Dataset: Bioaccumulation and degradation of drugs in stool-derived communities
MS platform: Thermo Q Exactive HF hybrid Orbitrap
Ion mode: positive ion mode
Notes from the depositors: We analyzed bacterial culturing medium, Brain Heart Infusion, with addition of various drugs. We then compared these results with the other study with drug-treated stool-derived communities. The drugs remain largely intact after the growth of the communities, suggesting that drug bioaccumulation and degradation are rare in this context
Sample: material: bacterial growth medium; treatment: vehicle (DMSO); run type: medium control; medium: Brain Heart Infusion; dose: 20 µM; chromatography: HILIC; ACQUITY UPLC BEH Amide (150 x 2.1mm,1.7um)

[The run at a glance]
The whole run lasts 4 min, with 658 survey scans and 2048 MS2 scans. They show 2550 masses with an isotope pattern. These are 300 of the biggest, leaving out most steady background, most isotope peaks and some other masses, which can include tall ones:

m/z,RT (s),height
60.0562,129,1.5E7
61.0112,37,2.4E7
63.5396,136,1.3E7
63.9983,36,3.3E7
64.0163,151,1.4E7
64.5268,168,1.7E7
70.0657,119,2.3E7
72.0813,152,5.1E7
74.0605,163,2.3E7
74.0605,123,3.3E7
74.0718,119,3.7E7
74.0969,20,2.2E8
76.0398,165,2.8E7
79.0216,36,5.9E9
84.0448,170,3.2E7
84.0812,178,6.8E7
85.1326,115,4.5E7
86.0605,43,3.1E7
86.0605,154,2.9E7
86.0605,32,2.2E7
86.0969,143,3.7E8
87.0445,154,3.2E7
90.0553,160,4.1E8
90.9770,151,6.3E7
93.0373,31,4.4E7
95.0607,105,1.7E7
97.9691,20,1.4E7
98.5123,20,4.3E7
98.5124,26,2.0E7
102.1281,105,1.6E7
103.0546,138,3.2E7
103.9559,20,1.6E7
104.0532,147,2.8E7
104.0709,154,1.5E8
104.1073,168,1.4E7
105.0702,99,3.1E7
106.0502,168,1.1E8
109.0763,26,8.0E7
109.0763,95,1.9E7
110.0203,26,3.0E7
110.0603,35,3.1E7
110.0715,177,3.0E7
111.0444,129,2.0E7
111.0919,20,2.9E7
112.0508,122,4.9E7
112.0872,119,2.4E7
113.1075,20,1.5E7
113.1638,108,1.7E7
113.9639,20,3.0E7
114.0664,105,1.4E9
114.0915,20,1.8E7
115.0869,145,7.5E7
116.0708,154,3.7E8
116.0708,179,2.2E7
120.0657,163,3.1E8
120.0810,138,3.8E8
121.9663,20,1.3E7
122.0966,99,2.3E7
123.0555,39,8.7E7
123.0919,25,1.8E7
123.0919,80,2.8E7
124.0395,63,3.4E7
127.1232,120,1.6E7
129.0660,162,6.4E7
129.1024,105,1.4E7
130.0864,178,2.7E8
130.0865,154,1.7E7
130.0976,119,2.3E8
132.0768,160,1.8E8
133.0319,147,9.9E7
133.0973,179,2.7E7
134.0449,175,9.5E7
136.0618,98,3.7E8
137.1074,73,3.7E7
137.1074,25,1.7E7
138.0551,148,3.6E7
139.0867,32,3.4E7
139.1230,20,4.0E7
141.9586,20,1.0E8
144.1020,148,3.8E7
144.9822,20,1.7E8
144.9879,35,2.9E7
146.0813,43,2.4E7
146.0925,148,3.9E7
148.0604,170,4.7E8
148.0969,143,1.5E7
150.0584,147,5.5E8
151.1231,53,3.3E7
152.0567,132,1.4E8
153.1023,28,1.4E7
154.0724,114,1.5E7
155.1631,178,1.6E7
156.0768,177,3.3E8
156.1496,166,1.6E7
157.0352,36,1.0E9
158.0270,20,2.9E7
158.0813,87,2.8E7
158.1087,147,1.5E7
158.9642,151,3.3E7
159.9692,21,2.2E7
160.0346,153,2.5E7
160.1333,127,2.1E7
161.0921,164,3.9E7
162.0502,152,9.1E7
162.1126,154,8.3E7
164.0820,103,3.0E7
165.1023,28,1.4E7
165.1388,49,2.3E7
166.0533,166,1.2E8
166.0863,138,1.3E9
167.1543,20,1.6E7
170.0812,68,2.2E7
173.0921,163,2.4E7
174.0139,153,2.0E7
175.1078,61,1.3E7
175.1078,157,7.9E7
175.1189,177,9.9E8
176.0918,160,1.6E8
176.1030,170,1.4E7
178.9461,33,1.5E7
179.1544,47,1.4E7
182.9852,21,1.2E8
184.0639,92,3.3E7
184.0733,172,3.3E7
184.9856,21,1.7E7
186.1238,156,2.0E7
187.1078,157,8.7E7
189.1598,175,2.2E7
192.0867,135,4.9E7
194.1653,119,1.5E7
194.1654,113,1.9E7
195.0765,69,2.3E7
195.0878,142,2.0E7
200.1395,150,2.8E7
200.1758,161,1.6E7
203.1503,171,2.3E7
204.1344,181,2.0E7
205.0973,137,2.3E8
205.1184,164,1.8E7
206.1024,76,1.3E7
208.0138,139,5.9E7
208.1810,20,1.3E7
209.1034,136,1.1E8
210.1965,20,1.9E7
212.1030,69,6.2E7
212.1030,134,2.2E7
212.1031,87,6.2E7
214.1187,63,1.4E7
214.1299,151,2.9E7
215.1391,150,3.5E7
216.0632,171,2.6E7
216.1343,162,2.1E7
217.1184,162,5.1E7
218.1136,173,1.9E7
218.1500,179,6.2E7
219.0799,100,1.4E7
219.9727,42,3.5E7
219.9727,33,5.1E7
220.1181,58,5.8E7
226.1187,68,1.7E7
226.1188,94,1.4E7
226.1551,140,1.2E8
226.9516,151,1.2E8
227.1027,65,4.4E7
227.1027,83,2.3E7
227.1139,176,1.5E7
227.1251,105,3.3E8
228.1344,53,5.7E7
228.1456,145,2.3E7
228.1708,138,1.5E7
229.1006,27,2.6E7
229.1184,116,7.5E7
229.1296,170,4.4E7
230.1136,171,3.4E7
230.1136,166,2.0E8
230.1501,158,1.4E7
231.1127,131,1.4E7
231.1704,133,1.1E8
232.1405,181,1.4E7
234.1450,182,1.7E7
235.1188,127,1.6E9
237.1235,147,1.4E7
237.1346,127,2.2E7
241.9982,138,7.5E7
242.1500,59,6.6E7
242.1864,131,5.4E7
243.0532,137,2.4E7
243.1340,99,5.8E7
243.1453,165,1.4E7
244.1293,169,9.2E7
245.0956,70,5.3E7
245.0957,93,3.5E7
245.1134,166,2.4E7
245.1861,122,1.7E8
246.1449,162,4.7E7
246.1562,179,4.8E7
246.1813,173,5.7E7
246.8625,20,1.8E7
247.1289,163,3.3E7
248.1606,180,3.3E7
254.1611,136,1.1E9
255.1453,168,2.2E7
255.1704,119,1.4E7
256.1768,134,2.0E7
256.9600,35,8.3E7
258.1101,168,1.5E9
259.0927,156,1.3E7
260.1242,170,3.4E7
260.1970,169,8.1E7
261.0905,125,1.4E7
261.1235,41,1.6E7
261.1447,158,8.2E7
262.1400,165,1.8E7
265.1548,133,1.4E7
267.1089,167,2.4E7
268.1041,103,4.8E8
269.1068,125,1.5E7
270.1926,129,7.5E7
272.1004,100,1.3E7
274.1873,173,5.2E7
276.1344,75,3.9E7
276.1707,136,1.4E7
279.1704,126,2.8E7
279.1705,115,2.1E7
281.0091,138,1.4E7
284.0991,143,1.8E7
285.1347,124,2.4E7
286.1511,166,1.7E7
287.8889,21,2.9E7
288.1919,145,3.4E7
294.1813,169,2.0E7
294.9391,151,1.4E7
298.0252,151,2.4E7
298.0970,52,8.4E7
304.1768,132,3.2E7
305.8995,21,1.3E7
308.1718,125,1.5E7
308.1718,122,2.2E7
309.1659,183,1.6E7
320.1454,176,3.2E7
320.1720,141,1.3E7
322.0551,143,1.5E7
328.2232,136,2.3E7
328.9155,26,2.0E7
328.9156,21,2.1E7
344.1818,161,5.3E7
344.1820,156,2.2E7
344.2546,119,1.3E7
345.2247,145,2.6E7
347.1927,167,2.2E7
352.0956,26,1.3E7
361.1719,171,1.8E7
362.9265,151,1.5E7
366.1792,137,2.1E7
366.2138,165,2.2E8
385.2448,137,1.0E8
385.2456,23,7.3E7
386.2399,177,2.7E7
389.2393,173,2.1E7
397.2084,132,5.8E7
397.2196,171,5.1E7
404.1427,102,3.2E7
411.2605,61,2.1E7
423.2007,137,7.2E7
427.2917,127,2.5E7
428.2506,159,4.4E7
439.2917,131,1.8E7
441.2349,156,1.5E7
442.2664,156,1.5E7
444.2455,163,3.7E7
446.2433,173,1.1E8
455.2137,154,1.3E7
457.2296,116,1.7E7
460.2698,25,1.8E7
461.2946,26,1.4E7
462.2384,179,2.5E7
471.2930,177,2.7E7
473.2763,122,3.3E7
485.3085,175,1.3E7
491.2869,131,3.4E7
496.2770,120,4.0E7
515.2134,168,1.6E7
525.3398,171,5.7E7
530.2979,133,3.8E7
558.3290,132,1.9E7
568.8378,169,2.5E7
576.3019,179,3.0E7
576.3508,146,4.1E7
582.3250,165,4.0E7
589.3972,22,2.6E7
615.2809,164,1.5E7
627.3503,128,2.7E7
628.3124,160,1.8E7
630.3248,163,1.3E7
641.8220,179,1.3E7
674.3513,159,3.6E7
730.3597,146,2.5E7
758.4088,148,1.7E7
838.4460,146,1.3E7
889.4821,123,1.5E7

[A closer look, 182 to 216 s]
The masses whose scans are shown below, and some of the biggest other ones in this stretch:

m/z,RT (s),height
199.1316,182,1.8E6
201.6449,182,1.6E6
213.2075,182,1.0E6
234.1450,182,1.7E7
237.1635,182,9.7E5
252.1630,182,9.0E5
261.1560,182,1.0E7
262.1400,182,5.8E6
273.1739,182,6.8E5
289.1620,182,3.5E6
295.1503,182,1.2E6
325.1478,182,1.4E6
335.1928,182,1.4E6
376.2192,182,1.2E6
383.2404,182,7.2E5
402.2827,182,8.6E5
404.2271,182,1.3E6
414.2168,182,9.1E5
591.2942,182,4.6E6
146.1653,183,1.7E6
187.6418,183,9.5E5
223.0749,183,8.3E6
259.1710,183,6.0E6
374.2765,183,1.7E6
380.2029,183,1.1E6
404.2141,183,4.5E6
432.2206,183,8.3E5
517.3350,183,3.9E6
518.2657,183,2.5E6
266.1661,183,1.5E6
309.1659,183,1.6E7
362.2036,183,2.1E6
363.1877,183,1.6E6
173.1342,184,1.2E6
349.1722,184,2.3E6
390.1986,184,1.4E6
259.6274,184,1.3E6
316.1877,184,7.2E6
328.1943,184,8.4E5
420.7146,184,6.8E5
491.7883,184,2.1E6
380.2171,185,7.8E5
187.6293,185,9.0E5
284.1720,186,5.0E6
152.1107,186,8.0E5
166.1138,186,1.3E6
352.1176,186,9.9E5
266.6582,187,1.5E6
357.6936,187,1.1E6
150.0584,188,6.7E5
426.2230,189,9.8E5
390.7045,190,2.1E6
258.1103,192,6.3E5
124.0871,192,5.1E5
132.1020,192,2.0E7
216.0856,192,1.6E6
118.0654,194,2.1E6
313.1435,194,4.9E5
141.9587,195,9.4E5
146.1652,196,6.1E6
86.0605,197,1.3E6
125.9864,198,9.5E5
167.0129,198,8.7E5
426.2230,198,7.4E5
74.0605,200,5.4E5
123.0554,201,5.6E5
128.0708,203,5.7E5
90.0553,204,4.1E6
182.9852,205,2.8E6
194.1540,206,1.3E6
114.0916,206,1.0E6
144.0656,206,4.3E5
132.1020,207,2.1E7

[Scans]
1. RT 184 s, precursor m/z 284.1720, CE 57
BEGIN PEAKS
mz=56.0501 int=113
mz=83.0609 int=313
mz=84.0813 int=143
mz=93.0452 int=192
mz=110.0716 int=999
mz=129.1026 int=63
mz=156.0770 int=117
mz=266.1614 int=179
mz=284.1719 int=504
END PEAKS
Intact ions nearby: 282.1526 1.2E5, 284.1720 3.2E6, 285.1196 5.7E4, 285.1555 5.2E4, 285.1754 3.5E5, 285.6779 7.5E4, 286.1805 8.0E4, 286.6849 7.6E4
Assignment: Tentatively Histidinyl-Lysine, NCCCCC(NC(=O)C(N)Cc1c[nH]cn1)C(=O)O or a related isomer (C12H21N5O3, [M+H]+). (p = 0.51). Class: Carboxylic acids and derivatives.
Candidates for C12H21N5O3 [M+H]+, with the chance of each:
  0.33 Histidinyl-Lysine, NCCCCC(NC(=O)C(N)Cc1c[nH]cn1)C(=O)O
  0.14 lysylhistidine, NCCCCC(N)C(=O)NC(Cc1cnc[nH]1)C(=O)O
  0.53 none of these
Fragment ions:
  56.0501 C3H6N+
  83.0609 C4H7N2+
  84.0813 C5H10N+
  93.0452 C5H5N2+ loss of C7H17N3O3
  110.0716 C5H8N3+ loss of C7H14N2O3
  129.1026 C6H13N2O+ loss of C6H9N3O2
  156.0770 C6H10N3O2+ loss of C6H12N2O
  266.1614 C12H20N5O2+ loss of H2O
  284.1719 C12H22N5O3+ precursor

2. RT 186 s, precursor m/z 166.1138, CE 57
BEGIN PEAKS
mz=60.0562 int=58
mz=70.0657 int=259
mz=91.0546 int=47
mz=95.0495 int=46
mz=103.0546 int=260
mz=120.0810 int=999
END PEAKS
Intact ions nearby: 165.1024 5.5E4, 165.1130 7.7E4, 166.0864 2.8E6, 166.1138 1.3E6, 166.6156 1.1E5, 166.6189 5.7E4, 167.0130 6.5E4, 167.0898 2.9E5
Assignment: No confident match or formula. The spectrum may be mixed.

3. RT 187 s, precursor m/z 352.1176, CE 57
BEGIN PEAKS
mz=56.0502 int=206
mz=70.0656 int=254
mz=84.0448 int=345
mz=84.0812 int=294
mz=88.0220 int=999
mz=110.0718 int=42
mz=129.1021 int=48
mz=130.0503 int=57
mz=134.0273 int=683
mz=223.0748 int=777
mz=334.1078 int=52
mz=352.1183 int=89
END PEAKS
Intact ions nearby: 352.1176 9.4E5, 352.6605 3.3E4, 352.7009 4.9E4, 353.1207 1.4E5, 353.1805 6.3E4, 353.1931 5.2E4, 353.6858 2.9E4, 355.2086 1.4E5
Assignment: Ion C12H22N3O7S+, likely [M+H]+ of C12H21N3O7S; structure open. (p = 1.00). Class: Carboxylic acids and derivatives.
Candidates for C12H21N3O7S [M+H]+, with the chance of each:
  0.14 NC(CCC(=O)NC(CCSCC(N)C(=O)O)C(=O)O)C(=O)O (in silico)
  0.05 NC(CCSCC(NC(=O)CCC(N)C(=O)O)C(=O)O)C(=O)O (in silico)
  0.81 none of these
Fragment ions:
  56.0502 C3H6N+
  70.0656 C4H8N+
  84.0448 C4H6NO+
  84.0812 C5H10N+
  88.0220 C3H6NS+
  110.0718 C5H8N3+
  129.1021 C6H13N2O+
  130.0503 C5H8NO3+
  134.0273 C4H8NO2S+
  223.0748 C7H15N2O4S+ loss of C5H7NO3
  334.1078 C12H20N3O6S+ loss of H2O
  352.1183 C12H22N3O7S+ precursor

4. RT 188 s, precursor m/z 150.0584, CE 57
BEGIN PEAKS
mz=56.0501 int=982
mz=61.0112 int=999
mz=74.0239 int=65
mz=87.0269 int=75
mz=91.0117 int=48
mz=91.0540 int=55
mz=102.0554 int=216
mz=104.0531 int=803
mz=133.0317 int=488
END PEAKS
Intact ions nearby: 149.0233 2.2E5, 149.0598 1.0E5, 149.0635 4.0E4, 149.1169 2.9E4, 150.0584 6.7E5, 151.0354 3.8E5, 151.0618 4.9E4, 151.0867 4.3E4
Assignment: Neutral formula C5H11NO2S ([M+H]+); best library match Methionine, SMILES CSCCC(N)C(=O)O. Belongs to Organic acids and derivatives > Carboxylic acids and derivatives.
Fragment ions:
  56.0501 C3H6N+ loss of C2H6O2S
  61.0112 C2H5S+ loss of C3H7NO2
  87.0269 C4H7S+ loss of CH5NO2
  102.0554 C4H8NO2+ loss of CH4S
  104.0531 C4H10NS+ loss of CH2O2
  133.0317 C5H9O2S+ loss of NH3

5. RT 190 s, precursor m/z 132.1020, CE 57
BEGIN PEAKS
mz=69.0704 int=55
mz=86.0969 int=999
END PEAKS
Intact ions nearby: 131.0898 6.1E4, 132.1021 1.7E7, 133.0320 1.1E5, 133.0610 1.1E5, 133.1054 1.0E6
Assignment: Tentatively Isoleucine, CCC(C)C(N)C(=O)O or a related isomer (C6H13NO2, [M+H]+). (p = 0.53). Class: Carboxylic acids and derivatives.
Fragment ions:
  69.0704 C5H9+ loss of CH5NO2
  86.0969 C5H12N+ loss of CH2O2

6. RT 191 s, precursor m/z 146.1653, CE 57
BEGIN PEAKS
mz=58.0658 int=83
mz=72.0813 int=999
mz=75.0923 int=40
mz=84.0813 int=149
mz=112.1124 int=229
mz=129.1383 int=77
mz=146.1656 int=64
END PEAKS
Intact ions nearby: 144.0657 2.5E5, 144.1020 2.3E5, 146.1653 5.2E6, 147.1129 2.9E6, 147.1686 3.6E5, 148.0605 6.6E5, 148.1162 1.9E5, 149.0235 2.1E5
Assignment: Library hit: spermidine; C7H19N3; [M+H]+; NCCCCNCCCN. Class: Organonitrogen compounds.
Fragment ions:
  58.0658 C3H8N+ loss of C4H12N2
  72.0813 C4H10N+ loss of C3H10N2
  75.0923 C3H11N2+ loss of C4H9N
  129.1383 C7H17N2+ loss of NH3
  146.1656 C7H20N3+ precursor

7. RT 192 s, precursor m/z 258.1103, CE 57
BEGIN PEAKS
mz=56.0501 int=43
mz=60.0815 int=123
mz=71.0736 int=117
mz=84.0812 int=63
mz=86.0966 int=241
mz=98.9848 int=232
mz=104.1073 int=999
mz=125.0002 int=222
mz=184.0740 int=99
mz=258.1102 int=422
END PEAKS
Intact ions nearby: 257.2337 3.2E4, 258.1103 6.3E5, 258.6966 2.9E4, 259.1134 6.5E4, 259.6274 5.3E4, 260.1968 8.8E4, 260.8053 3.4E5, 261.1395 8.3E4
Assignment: [M+H]+ of Glycero-3-phosphocholine (C8H20NO6P); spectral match. C[N+](C)(C)CCOP(=O)([O-])OCC(O)CO. Class: Lipids and lipid-like molecules > Glycerophospholipids.
Fragment ions:
  60.0815 C3H10N+ loss of C5H11O6P
  86.0966 C5H12N+ loss of C3H9O6P
  98.9848 H4O4P+ loss of C8H17NO2
  104.1073 C5H14NO+ loss of C3H7O5P
  125.0002 C2H6O4P+ loss of C6H15NO2
  184.0740 C5H15NO4P+ loss of C3H6O2
  258.1102 C8H21NO6P+ precursor

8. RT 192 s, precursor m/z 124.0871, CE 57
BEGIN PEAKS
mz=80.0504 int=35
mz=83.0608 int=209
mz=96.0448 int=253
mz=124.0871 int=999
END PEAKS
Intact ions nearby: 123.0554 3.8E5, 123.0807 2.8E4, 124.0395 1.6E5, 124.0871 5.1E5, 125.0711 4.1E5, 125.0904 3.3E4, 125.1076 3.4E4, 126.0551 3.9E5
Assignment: The ion is C6H10N3+.

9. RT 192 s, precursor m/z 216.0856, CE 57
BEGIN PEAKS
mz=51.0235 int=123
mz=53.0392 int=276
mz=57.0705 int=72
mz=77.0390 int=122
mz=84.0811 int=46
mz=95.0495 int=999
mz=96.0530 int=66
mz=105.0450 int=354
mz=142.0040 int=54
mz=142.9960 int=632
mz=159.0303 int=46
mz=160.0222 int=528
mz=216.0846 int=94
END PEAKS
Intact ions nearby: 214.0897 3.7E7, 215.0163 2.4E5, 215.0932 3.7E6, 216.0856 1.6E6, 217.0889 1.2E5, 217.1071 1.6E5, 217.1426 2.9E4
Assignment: Mass differences fit C4H8 to 160.0222. Small ions: 105.0450 C6H5N2+, 95.0495 C6H7O+, 77.0390 C6H5+, 57.0705 C4H9+, 53.0392 C4H5+, 51.0235 C4H3+.

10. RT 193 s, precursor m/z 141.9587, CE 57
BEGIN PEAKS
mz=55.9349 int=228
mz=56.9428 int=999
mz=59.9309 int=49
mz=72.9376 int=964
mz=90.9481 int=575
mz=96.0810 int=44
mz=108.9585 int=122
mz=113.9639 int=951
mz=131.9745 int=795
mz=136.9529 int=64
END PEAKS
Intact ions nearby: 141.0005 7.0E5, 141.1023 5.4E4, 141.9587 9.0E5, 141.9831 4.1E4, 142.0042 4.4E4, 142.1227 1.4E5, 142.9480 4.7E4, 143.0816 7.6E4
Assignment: Likely inorganic or metal-containing ion. (p = 0.80)

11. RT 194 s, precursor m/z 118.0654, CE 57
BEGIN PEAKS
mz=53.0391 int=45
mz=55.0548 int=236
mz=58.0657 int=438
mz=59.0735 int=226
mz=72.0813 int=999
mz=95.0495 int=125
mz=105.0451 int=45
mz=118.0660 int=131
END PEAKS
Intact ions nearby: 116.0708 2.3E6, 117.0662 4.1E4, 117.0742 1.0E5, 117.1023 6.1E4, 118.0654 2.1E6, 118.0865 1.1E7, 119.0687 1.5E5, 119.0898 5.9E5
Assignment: The ion is C8H8N+. The spectrum may be mixed.

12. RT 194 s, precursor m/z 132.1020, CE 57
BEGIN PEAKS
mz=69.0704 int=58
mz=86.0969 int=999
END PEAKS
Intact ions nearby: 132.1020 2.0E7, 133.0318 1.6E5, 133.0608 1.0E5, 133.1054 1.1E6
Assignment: Ion C6H14NO2+, likely [M+H]+ of C6H13NO2; structure open. (p = 0.96). Class: Carboxylic acids and derivatives.
Candidates for C6H13NO2 [M+H]+, with the chance of each:
  0.16 Leucine, CC(C)CC(N)C(=O)O
  0.10 Isoleucine, CCC(C)C(N)C(=O)O
  0.04 Norleucine, CCCCC(N)C(=O)O
  0.70 none of these
Fragment ions:
  69.0704 C5H9+ loss of CH5NO2
  86.0969 C5H12N+ loss of CH2O2

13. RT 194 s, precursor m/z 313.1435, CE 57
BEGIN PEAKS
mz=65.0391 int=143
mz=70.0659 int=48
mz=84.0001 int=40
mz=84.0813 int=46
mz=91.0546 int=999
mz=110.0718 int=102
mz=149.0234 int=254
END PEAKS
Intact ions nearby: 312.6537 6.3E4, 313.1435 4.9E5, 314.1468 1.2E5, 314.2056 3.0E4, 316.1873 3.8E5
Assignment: Likely Benzyl butyl phthalate, CCCCOC(=O)c1ccccc1C(=O)OCc1ccccc1 or a close isomer (C19H20O4, [M+H]+). (p = 0.83). Class: Benzene and substituted derivatives.
Fragment ions:
  65.0391 C5H5+
  91.0546 C7H7+
  149.0234 C8H5O3+ loss of C11H16O

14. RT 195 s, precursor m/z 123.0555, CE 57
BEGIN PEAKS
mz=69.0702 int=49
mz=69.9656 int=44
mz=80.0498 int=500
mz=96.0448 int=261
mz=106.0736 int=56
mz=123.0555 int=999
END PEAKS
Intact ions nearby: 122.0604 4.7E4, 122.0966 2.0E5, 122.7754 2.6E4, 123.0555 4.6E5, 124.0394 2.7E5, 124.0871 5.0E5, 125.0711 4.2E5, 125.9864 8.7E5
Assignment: Tentatively Isonicotinamide, NC(=O)c1ccncc1 or a related isomer (C6H6N2O, [M+H]+). (p = 0.52).
Fragment ions:
  80.0498 C5H6N+ loss of HNCO
  96.0448 C5H6NO+ loss of HCN
  123.0555 C6H7N2O+ precursor

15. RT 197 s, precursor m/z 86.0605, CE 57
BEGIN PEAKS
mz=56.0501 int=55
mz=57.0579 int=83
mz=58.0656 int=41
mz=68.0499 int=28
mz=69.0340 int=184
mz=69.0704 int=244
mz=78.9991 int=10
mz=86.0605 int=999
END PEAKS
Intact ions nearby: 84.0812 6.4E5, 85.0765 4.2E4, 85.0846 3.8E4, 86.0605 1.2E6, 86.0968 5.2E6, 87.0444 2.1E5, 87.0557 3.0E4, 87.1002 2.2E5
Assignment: Ion C4H8NO+, likely [M+H]+ of C4H7NO; structure open. (p = 0.95) The spectrum may be mixed.
Candidates, with the chance of each:
  0.12 2-Pyrrolidinone, OC1=NCCC1 as [M+H]+
  0.04 gamma-Aminobutyric acid, NCCCC(=O)O as [M+H-H2O]+
  0.84 none of these
Fragment ions:
  56.0501 C3H6N+ loss of CH2O
  58.0656 C3H8N+ loss of CO
  68.0499 C4H6N+ loss of H2O
  69.0340 C4H5O+ loss of NH3
  86.0605 C4H8NO+ precursor

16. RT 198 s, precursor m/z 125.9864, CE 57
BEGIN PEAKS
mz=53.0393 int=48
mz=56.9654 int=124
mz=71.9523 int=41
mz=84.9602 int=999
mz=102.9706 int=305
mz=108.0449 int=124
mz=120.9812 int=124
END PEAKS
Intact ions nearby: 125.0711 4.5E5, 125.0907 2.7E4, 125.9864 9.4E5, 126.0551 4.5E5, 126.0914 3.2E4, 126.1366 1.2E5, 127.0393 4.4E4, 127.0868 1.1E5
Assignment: Likely calcium adduct ion: CaC3H4NO2+. (p = 0.65)

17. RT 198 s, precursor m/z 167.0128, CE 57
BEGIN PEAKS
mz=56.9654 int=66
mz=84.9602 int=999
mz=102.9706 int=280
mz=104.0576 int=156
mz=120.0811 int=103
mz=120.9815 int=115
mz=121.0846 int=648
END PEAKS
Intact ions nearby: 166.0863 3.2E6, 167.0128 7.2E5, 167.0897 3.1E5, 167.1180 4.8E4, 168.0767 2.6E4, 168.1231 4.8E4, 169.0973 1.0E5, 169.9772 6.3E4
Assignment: Likely inorganic or metal-containing ion. A better scan would help confirm this. (p = 0.78)

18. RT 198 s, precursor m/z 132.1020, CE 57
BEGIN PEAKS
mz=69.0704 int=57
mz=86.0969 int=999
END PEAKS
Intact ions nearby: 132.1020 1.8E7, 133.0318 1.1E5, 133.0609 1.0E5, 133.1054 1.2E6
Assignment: Tentatively Isoleucine, CCC(C)C(N)C(=O)O or a related isomer (C6H13NO2, [M+H]+). (p = 0.53). Class: Carboxylic acids and derivatives.
Fragment ions:
  69.0704 C5H9+ loss of CH5NO2
  86.0969 C5H12N+ loss of CH2O2

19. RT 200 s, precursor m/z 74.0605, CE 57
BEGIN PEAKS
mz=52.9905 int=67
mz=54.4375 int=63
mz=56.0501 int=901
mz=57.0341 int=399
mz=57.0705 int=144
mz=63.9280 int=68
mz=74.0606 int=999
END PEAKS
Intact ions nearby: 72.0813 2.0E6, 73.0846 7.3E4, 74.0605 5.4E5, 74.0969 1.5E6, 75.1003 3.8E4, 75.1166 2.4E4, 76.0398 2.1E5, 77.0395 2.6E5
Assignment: Best ion formula, uncertain: C3H8NO+. (p = 0.89) The spectrum may be mixed.
Candidates for C3H7NO [M+H]+, with the chance of each:
  0.15 2-aminoprop-2-en-1-ol, C=C(N)CO
  0.11 N-Methylacetamide, CNC(C)=O
  0.09 Propanamide, CCC(N)=O
  0.08 3-aminoprop-2-en-1-ol, NC=CCO
  0.07 Aminoacetone, CC(=O)CN
  0.50 none of these
Fragment ions:
  56.0501 C3H6N+ loss of H2O
  57.0341 C3H5O+ loss of NH3
  74.0606 C3H8NO+ precursor

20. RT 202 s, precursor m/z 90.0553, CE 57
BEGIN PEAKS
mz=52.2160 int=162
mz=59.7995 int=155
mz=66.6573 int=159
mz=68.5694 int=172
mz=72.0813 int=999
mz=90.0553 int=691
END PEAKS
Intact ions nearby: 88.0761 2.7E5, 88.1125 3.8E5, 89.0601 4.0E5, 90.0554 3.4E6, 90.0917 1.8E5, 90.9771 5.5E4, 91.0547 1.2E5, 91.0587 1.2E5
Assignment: The ion is C3H8NO2+. A better scan would help confirm this. Much of the strong signal is not assigned to this ion.

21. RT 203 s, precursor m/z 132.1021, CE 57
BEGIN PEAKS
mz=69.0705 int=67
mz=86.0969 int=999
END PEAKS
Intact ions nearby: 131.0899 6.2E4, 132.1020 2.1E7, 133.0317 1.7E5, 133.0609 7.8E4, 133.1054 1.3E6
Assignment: Tentatively Isoleucine, CCC(C)C(N)C(=O)O or a related isomer (C6H13NO2, [M+H]+). (p = 0.53). Class: Carboxylic acids and derivatives.
Fragment ions:
  69.0705 C5H9+ loss of CH5NO2
  86.0969 C5H12N+ loss of CH2O2

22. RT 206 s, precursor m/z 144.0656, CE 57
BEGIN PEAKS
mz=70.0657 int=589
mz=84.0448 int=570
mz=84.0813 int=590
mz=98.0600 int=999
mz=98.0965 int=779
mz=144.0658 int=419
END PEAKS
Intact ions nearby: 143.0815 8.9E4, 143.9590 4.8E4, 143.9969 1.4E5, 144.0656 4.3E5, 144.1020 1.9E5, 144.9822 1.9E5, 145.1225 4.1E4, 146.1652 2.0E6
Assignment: Ion C6H10NO3+, likely [M+H]+ of C6H9NO3; structure open. (p = 0.88). Class: Carboxylic acids and derivatives.
Candidates for C6H9NO3 [M+H]+, with the chance of each:
  0.35 O=C1CCCC(C(=O)O)N1
  0.03 5-(2-hydroxyacetyl)pyrrolidin-2-one, O=C1CCC(C(=O)CO)N1
  0.62 none of these
Fragment ions:
  70.0657 C4H8N+ loss of C2H2O3
  84.0448 C4H6NO+ loss of C2H4O2
  98.0600 C5H8NO+ loss of CH2O2
  144.0658 C6H10NO3+ precursor

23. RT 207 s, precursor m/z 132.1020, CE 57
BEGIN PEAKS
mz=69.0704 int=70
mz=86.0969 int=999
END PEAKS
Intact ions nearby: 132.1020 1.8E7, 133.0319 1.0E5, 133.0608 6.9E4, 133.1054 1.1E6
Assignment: Tentatively Isoleucine, CCC(C)C(N)C(=O)O or a related isomer (C6H13NO2, [M+H]+). (p = 0.53). Class: Carboxylic acids and derivatives.
Fragment ions:
  69.0704 C5H9+ loss of CH5NO2
  86.0969 C5H12N+ loss of CH2O2

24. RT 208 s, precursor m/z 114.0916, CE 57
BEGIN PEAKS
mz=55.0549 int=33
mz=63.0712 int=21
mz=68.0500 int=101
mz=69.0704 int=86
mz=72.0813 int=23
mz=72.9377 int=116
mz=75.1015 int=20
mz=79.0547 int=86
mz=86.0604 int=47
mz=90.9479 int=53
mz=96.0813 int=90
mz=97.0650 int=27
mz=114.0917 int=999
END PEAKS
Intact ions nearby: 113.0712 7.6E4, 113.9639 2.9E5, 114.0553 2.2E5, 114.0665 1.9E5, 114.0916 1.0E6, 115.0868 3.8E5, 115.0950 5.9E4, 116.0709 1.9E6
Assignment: [M+H]+ of C6H11NO; best candidate, uncertain: Caprolactam, OC1=NCCCCC1. (p = 0.66).
Candidates, with the chance of each:
  0.66 Caprolactam, OC1=NCCCCC1 as [M+H]+
  0.04 Aminocaproic acid, NCCCCCC(=O)O as [M+H-H2O]+
  0.30 none of these
Fragment ions:
  55.0549 C4H7+ loss of C2H5NO
  68.0500 C4H6N+ loss of C2H6O
  69.0704 C5H9+ loss of CH3NO
  72.0813 C4H10N+ loss of C2H2O
  79.0547 C6H7+ loss of H2O + NH3
  86.0604 C4H8NO+ loss of C2H4
  96.0813 C6H10N+ loss of H2O
  97.0650 C6H9O+ loss of NH3
  114.0917 C6H12NO+ precursor

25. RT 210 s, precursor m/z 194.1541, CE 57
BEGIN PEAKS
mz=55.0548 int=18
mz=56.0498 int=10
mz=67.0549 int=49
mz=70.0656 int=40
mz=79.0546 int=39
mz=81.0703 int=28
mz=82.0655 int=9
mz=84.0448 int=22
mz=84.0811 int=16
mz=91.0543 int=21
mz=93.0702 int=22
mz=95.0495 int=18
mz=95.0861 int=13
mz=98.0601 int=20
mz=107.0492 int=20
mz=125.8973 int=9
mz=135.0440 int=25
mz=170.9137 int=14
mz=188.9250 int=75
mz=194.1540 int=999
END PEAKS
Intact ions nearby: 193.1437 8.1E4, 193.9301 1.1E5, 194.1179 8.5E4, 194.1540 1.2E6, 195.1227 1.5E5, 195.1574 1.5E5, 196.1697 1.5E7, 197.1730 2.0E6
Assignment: The ion is C12H20NO+. (p = 0.99).
Fragment ions:
  55.0548 C4H7+ loss of C8H13NO
  56.0498 C3H6N+ loss of C9H14O
  67.0549 C5H7+ loss of C7H13NO
  70.0656 C4H8N+ loss of C8H12O
  79.0546 C6H7+ loss of C6H13NO
  81.0703 C6H9+ loss of C6H11NO
  82.0655 C5H8N+ loss of C7H12O
  84.0448 C4H6NO+ loss of C8H14
  84.0811 C5H10N+ loss of C7H10O
  91.0543 C7H7+ loss of C5H13NO
  93.0702 C7H9+ loss of C5H11NO
  95.0495 C6H7O+ loss of C6H13N
  95.0861 C7H11+ loss of C5H9NO
  98.0601 C5H8NO+ loss of C7H12
  107.0492 C7H7O+ loss of C5H13N
  194.1540 C12H20NO+ precursor

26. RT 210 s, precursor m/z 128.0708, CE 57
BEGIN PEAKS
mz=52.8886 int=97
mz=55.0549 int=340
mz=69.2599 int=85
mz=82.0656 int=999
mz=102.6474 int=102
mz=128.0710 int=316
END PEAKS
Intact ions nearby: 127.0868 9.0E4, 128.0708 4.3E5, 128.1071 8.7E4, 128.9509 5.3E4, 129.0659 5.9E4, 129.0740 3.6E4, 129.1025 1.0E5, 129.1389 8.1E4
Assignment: The ion is C6H10NO2+. (p = 1.00).
Candidates, with the chance of each:
  0.31 O=C(O)C1=NCCCC1 as [M+H]+
  0.07 Isoguvacine, O=C(O)C1=CCNCC1 as [M+H]+
  0.04 O=C(O)C1CCC(O)CN1 as [M+H-H2O]+
  0.04 4-Methylene-proline, C=C1CNC(C(=O)O)C1 as [M+H]+
  0.54 none of these
Fragment ions:
  55.0549 C4H7+ loss of C2H3NO2
  82.0656 C5H8N+ loss of CH2O2
  128.0710 C6H10NO2+ precursor

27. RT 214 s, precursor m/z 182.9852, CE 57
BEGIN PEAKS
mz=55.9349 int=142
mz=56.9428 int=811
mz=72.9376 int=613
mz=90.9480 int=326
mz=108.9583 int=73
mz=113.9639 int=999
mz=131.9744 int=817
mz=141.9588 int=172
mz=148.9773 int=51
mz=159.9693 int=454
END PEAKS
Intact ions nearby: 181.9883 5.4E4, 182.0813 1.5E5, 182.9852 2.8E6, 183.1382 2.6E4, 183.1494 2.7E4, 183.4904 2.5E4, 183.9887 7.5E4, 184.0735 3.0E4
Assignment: Likely inorganic or metal-containing ion. (p = 0.80)

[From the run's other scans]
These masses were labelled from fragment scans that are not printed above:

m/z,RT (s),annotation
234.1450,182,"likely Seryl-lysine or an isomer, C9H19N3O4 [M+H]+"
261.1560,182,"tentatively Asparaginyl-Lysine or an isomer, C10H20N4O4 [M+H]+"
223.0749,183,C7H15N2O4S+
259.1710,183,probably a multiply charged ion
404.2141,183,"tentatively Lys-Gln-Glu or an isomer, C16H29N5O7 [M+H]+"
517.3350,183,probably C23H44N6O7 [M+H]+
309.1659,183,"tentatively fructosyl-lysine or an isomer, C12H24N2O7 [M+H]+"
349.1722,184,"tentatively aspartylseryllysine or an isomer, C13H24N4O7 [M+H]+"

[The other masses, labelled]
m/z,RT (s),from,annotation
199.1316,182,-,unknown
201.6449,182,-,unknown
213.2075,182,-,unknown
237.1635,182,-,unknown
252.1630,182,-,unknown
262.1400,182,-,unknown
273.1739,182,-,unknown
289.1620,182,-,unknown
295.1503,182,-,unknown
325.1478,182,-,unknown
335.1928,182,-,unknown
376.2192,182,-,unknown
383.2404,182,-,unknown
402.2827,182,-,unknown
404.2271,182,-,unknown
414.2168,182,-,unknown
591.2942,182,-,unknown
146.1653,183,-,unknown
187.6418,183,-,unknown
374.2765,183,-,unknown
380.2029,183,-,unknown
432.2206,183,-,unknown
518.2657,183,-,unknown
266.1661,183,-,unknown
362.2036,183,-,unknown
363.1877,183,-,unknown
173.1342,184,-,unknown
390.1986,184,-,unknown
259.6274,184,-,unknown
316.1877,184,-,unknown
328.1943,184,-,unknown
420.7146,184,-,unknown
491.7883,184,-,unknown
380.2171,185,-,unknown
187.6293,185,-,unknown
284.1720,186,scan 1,"tentatively Histidinyl-Lysine or an isomer, C12H21N5O3 [M+H]+"
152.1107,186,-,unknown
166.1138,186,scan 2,unknown
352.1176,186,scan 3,probably C12H21N3O7S [M+H]+
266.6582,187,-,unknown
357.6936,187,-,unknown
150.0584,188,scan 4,"putatively Methionine, C5H11NO2S [M+H]+"
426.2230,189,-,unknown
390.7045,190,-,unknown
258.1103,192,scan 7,"putatively Glycero-3-phosphocholine, C8H20NO6P [M+H]+"
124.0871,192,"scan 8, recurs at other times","probably C6H10N3+ (perhaps background, or a peak's tail)"
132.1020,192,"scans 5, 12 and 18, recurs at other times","tentatively Isoleucine or an isomer, C6H13NO2 [M+H]+ (perhaps background, or a peak's tail)"
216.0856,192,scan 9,unknown
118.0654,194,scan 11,probably C8H8N+ (the spectrum may be mixed)
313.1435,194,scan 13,"likely Benzyl butyl phthalate or an isomer, C19H20O4 [M+H]+, usually a lab contaminant"
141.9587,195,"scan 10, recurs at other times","probably an inorganic or metal-containing ion (perhaps background, or a peak's tail)"
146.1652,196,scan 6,"putatively spermidine, C7H19N3 [M+H]+"
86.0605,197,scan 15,probably C4H7NO [M+H]+ (the spectrum may be mixed)
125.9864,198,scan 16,probably a calcium adduct ion
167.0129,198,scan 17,probably an inorganic or metal-containing ion
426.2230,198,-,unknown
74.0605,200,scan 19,tentatively C3H8NO+ (the spectrum may be mixed)
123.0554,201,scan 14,"tentatively Isonicotinamide or an isomer, C6H6N2O [M+H]+"
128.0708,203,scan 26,C6H10NO2+
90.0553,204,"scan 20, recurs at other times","probably C3H8NO2+ (the spectrum may be mixed) (perhaps background, or a peak's tail)"
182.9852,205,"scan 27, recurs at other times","probably an inorganic or metal-containing ion (perhaps background, or a peak's tail)"
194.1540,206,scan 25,C12H20NO+
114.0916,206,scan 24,"tentatively Caprolactam, C6H11NO [M+H]+, usually a lab contaminant"
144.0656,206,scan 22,probably C6H9NO3 [M+H]+
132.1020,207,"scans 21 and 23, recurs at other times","tentatively Isoleucine or an isomer, C6H13NO2 [M+H]+ (perhaps background, or a peak's tail)"